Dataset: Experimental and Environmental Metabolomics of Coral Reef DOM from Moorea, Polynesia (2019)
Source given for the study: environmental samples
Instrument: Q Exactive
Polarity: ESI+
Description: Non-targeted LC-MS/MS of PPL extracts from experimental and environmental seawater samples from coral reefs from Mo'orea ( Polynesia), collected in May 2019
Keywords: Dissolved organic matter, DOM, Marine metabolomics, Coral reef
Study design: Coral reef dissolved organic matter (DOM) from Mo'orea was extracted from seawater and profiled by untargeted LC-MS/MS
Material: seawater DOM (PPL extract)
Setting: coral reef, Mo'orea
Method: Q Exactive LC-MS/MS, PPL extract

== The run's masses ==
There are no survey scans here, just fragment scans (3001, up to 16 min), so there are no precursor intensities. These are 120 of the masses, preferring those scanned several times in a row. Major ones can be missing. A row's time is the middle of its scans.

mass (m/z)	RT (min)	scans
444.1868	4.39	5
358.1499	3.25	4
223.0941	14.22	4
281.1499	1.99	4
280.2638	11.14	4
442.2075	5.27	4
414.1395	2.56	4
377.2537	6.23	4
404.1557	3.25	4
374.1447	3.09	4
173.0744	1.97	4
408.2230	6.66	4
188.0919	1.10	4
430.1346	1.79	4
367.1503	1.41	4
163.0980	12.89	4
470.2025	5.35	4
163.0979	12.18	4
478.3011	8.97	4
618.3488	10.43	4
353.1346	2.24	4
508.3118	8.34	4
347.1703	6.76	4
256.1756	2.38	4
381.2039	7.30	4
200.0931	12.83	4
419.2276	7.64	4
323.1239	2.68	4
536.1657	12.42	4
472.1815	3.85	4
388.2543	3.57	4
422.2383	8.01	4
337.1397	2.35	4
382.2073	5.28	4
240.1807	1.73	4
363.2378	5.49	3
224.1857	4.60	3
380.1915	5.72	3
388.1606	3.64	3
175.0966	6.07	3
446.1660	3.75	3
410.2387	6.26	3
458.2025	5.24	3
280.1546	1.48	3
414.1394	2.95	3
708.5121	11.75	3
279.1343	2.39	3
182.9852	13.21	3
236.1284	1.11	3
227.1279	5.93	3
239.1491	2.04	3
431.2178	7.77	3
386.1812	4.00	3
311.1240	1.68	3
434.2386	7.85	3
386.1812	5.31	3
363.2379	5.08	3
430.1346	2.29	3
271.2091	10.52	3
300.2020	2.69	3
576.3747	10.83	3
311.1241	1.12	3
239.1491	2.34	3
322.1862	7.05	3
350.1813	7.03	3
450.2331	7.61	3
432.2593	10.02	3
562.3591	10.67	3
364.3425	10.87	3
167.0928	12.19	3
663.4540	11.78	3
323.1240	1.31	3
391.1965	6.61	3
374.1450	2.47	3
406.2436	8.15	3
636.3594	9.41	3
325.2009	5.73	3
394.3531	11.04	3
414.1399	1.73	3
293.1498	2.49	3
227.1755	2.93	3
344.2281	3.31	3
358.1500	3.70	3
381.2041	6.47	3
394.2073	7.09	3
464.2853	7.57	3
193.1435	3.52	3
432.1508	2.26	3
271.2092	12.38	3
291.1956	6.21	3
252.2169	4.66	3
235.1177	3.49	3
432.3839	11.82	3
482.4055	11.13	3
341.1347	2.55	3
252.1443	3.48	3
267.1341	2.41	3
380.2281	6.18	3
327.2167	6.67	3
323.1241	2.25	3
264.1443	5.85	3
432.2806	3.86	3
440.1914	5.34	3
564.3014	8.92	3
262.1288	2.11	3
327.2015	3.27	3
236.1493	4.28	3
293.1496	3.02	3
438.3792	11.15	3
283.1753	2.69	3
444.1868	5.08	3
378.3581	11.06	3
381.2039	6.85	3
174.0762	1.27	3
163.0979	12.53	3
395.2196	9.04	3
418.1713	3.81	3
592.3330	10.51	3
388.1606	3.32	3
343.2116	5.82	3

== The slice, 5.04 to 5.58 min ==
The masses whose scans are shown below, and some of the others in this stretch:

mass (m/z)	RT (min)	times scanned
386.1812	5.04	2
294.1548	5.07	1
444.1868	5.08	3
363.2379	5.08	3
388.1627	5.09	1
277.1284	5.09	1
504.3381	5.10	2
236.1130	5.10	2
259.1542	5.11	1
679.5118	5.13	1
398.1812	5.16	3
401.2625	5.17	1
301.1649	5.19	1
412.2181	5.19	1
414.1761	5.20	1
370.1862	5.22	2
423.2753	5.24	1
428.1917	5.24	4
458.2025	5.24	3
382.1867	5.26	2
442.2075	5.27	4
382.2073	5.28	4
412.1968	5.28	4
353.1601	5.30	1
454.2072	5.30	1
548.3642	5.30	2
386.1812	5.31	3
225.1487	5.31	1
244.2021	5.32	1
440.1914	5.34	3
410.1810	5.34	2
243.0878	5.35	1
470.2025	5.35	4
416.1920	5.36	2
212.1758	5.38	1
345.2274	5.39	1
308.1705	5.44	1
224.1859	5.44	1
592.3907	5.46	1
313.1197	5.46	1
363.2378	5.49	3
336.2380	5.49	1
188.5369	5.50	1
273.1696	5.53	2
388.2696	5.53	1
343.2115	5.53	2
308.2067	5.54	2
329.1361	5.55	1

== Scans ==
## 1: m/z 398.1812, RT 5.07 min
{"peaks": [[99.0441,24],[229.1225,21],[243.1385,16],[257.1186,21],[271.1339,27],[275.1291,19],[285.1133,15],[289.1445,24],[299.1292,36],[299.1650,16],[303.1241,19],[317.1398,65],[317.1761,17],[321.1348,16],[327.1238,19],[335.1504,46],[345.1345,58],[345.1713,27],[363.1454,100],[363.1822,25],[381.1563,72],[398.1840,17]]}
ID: Ion C19H28NO8+, likely [M+NH4]+ of C19H24O8; structure open.

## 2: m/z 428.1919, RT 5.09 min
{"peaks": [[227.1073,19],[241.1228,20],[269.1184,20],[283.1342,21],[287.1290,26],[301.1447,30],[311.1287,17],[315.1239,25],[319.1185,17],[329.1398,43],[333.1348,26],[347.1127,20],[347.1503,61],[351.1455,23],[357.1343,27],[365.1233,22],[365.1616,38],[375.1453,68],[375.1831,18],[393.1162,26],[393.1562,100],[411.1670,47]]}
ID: Ion C20H30NO9+, likely [M+NH4]+ of C20H26O9; structure open.

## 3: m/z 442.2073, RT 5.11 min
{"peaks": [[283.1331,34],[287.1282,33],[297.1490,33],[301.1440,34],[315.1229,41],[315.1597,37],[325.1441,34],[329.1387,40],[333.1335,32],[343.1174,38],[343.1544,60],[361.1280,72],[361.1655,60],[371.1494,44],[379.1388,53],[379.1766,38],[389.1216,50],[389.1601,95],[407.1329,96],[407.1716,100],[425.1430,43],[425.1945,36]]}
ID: Ion C21H32NO9+, likely [M+NH4]+ of C21H28O9; structure open. (p = 0.91)

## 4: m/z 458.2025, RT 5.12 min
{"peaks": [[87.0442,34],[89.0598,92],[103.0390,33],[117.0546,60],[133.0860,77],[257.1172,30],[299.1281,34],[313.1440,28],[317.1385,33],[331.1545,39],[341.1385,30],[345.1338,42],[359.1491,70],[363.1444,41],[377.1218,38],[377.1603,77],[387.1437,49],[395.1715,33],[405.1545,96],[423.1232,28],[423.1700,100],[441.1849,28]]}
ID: Ion C21H32NO10+, likely [M+NH4]+ of C21H28O10; structure open. (p = 0.94)

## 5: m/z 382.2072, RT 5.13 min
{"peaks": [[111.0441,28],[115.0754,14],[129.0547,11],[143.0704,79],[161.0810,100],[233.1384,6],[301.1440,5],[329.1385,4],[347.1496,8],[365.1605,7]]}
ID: Ion C16H32NO9+, likely [M+NH4]+ of C16H28O9; structure open. This scan alone may not settle the call. (p = 0.92)

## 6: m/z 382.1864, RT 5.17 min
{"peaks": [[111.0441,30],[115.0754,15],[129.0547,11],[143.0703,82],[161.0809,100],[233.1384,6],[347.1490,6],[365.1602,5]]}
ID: Ion C19H28NO7+, likely [M+NH4]+ of C19H24O7; structure open. (p = 0.95)

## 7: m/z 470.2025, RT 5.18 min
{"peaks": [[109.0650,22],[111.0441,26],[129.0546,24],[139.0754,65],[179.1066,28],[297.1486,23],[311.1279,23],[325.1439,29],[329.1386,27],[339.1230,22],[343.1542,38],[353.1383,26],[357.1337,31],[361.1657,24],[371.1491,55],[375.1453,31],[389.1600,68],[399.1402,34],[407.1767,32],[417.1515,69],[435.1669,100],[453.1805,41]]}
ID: Ion C22H32NO10+, likely [M+NH4]+ of C22H28O10; structure open. (p = 0.93)

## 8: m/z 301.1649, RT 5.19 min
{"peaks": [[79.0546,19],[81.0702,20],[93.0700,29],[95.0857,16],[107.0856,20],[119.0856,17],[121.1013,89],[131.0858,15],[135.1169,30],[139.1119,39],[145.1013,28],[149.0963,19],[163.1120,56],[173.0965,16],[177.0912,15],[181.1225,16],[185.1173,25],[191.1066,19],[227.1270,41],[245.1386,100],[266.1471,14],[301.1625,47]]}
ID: The ion is C15H25O6+. (p = 0.99)

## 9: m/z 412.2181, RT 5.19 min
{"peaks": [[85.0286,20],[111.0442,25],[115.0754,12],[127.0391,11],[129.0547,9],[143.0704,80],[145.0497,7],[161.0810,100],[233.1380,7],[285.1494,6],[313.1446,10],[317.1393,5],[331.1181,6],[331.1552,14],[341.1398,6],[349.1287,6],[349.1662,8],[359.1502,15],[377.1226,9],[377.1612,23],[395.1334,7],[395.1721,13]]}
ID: Best ion formula, uncertain: C17H34NO10+. (p = 0.59)

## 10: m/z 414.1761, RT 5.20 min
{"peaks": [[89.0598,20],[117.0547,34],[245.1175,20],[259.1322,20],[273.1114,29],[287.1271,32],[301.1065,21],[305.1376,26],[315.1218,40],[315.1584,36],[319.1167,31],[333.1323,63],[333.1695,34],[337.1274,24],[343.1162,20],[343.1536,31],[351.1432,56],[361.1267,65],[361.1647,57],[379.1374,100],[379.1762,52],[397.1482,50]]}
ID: Ion C19H28NO9+, likely [M+NH4]+ of C19H24O9; structure open.

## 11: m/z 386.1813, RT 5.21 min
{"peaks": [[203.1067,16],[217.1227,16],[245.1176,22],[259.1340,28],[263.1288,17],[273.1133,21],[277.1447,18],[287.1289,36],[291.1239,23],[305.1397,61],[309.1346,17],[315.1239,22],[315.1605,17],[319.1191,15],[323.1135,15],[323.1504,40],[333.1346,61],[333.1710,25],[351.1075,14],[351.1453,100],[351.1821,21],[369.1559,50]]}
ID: Ion C18H28NO8+, likely [M+NH4]+ of C18H24O8; structure open.

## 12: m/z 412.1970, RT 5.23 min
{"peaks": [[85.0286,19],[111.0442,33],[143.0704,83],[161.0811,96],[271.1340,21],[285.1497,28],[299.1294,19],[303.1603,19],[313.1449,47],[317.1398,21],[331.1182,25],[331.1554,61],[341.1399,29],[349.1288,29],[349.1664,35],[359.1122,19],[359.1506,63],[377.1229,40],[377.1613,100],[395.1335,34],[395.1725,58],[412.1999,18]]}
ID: Ion C20H30NO8+, likely [M+NH4]+ of C20H26O8; structure open.

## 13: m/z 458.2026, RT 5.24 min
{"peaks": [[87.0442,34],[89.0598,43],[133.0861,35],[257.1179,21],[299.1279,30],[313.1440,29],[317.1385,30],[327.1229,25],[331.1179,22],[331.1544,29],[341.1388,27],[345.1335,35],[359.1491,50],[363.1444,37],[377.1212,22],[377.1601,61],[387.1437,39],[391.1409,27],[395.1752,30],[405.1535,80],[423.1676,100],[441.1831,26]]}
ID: Ion C21H32NO10+, likely [M+NH4]+ of C21H28O10; structure open. (p = 0.95)

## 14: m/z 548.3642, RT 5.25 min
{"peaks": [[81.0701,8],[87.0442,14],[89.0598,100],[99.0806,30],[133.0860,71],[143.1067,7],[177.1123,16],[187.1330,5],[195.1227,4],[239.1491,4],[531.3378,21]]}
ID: Ion C24H54NO12+, likely [M+NH4]+ of C24H50O12; structure open. (p = 0.99) Class: Organooxygen compounds.

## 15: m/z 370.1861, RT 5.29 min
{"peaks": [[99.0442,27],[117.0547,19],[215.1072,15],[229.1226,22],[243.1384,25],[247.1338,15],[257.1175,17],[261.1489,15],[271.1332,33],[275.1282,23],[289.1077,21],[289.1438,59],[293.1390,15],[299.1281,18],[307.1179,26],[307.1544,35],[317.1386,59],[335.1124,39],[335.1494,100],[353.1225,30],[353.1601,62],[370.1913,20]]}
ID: Ion C18H28NO7+, likely [M+NH4]+ of C18H24O7; structure open. (p = 0.98)

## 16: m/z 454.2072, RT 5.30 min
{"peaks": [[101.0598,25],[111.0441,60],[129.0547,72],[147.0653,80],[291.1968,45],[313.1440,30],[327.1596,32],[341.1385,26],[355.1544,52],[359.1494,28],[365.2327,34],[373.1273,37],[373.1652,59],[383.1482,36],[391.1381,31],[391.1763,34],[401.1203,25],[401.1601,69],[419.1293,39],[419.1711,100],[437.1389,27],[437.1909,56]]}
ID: Ion C22H32NO9+, likely [M+NH4]+ of C22H28O9; structure open. (p = 0.94)

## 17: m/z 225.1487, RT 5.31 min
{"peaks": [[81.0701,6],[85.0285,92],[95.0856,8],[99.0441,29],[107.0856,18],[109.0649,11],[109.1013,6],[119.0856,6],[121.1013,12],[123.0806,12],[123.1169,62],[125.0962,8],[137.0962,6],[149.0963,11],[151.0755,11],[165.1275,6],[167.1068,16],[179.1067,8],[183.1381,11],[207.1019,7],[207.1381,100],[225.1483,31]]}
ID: The ion is C13H21O3+. (p = 1.00)

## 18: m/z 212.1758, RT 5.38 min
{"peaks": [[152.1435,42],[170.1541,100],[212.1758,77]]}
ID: Ion C11H22N3O+, likely [M+H]+ of C11H21N3O; structure open. (p = 0.82)

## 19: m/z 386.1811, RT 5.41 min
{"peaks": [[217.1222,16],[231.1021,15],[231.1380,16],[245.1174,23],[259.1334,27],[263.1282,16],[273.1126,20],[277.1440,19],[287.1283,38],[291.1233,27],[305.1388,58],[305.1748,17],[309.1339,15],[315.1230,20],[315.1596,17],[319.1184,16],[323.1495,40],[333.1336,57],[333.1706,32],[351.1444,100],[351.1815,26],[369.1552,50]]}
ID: Ion C18H28NO8+, likely [M+NH4]+ of C18H24O8; structure open. (p = 0.99)

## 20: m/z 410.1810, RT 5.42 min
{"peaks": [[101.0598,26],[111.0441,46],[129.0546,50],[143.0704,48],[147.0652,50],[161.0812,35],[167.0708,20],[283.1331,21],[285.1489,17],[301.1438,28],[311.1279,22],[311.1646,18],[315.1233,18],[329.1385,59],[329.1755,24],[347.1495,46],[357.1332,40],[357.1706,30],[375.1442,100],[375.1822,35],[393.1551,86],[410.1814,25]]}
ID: The ion is C20H28NO8+. (p = 1.00)

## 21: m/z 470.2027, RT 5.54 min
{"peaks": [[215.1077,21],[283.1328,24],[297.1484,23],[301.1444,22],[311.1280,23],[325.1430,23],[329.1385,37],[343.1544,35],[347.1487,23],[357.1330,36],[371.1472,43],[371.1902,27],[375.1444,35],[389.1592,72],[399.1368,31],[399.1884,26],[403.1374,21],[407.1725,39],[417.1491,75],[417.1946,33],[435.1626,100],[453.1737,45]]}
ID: The ion is C22H32NO10+. (p = 1.00)

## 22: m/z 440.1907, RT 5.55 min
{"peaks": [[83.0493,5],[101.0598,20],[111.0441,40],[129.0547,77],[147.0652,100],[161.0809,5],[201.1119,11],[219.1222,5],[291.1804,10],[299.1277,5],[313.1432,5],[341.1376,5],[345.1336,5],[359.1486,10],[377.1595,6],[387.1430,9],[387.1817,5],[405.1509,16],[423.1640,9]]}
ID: Ion C21H30NO9+, likely [M+NH4]+ of C21H26O9; structure open. (p = 0.96)

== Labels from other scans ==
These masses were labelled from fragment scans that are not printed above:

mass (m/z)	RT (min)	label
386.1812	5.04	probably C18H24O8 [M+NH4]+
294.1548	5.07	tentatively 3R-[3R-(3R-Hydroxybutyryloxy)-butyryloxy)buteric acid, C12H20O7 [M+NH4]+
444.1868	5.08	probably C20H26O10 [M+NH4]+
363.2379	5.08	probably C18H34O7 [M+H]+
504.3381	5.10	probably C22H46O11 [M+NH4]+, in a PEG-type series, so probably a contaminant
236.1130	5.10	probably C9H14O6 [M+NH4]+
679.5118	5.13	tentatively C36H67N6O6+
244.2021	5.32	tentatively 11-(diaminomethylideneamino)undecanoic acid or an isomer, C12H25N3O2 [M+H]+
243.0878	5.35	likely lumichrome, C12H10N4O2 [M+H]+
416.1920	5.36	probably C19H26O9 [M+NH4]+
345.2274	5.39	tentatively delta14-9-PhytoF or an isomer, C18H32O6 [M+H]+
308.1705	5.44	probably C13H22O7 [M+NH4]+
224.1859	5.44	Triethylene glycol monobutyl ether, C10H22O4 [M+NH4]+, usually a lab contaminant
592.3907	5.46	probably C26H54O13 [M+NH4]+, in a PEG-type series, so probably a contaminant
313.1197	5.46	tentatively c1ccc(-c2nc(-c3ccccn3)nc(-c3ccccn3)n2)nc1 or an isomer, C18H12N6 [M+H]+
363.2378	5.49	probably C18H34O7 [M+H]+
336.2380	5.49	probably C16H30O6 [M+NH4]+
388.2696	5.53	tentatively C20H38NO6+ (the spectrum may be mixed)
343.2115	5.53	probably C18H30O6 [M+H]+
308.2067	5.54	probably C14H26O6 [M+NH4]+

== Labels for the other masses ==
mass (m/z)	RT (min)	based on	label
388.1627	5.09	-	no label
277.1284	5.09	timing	probably [M+H]+ of the molecule that gives 294.1548 (C12H20O7)
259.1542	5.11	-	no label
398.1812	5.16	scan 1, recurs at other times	probably C19H24O8 [M+NH4]+ (perhaps background, or a peak's tail)
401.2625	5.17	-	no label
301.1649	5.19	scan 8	C15H25O6+
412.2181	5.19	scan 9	tentatively C17H34NO10+
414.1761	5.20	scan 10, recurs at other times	probably C19H24O9 [M+NH4]+ (perhaps background, or a peak's tail)
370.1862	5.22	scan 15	probably C18H24O7 [M+NH4]+
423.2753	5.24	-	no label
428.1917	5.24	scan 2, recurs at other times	probably C20H26O9 [M+NH4]+ (perhaps background, or a peak's tail)
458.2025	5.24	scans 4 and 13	probably C21H28O10 [M+NH4]+
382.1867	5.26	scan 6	probably C19H24O7 [M+NH4]+
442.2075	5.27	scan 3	probably C21H28O9 [M+NH4]+
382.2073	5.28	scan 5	probably C16H28O9 [M+NH4]+
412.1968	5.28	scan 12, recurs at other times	probably C20H26O8 [M+NH4]+ (perhaps background, or a peak's tail)
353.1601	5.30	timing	probably [M+H]+ of the molecule that gives 370.1862 (C18H24O7)
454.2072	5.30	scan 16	probably C22H28O9 [M+NH4]+
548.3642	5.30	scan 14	probably C24H50O12 [M+NH4]+, in a PEG-type series, so probably a contaminant
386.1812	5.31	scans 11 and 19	probably C18H24O8 [M+NH4]+
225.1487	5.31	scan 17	C13H21O3+
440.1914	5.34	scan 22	probably C21H26O9 [M+NH4]+
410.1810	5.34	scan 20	C20H28NO8+
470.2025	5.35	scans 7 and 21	probably C22H28O10 [M+NH4]+
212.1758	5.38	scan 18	probably C11H21N3O [M+H]+
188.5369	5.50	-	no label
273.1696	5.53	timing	probably [M+H-H2O]+ of the molecule that gives 308.2067 (C14H26O6)
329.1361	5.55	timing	probably [M+K]+ of the molecule that gives 308.2067 (C14H26O6)

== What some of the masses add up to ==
- At 5.07 min, 2 masses probably come from one molecule, tentatively 3R-[3R-(3R-Hydroxybutyryloxy)-butyryloxy)buteric acid (C12H20O7): 294.1548 [M+NH4]+ and 277.1284 [M+H]+.
- At 5.22 min, 2 masses probably come from one molecule, C18H24O7: 370.1862 [M+NH4]+ and 353.1601 [M+H]+.
- At 5.54 min, 3 masses probably come from one molecule, C14H26O6: 308.2067 [M+NH4]+, 329.1361 [M+K]+ and 273.1696 [M+H-H2O]+.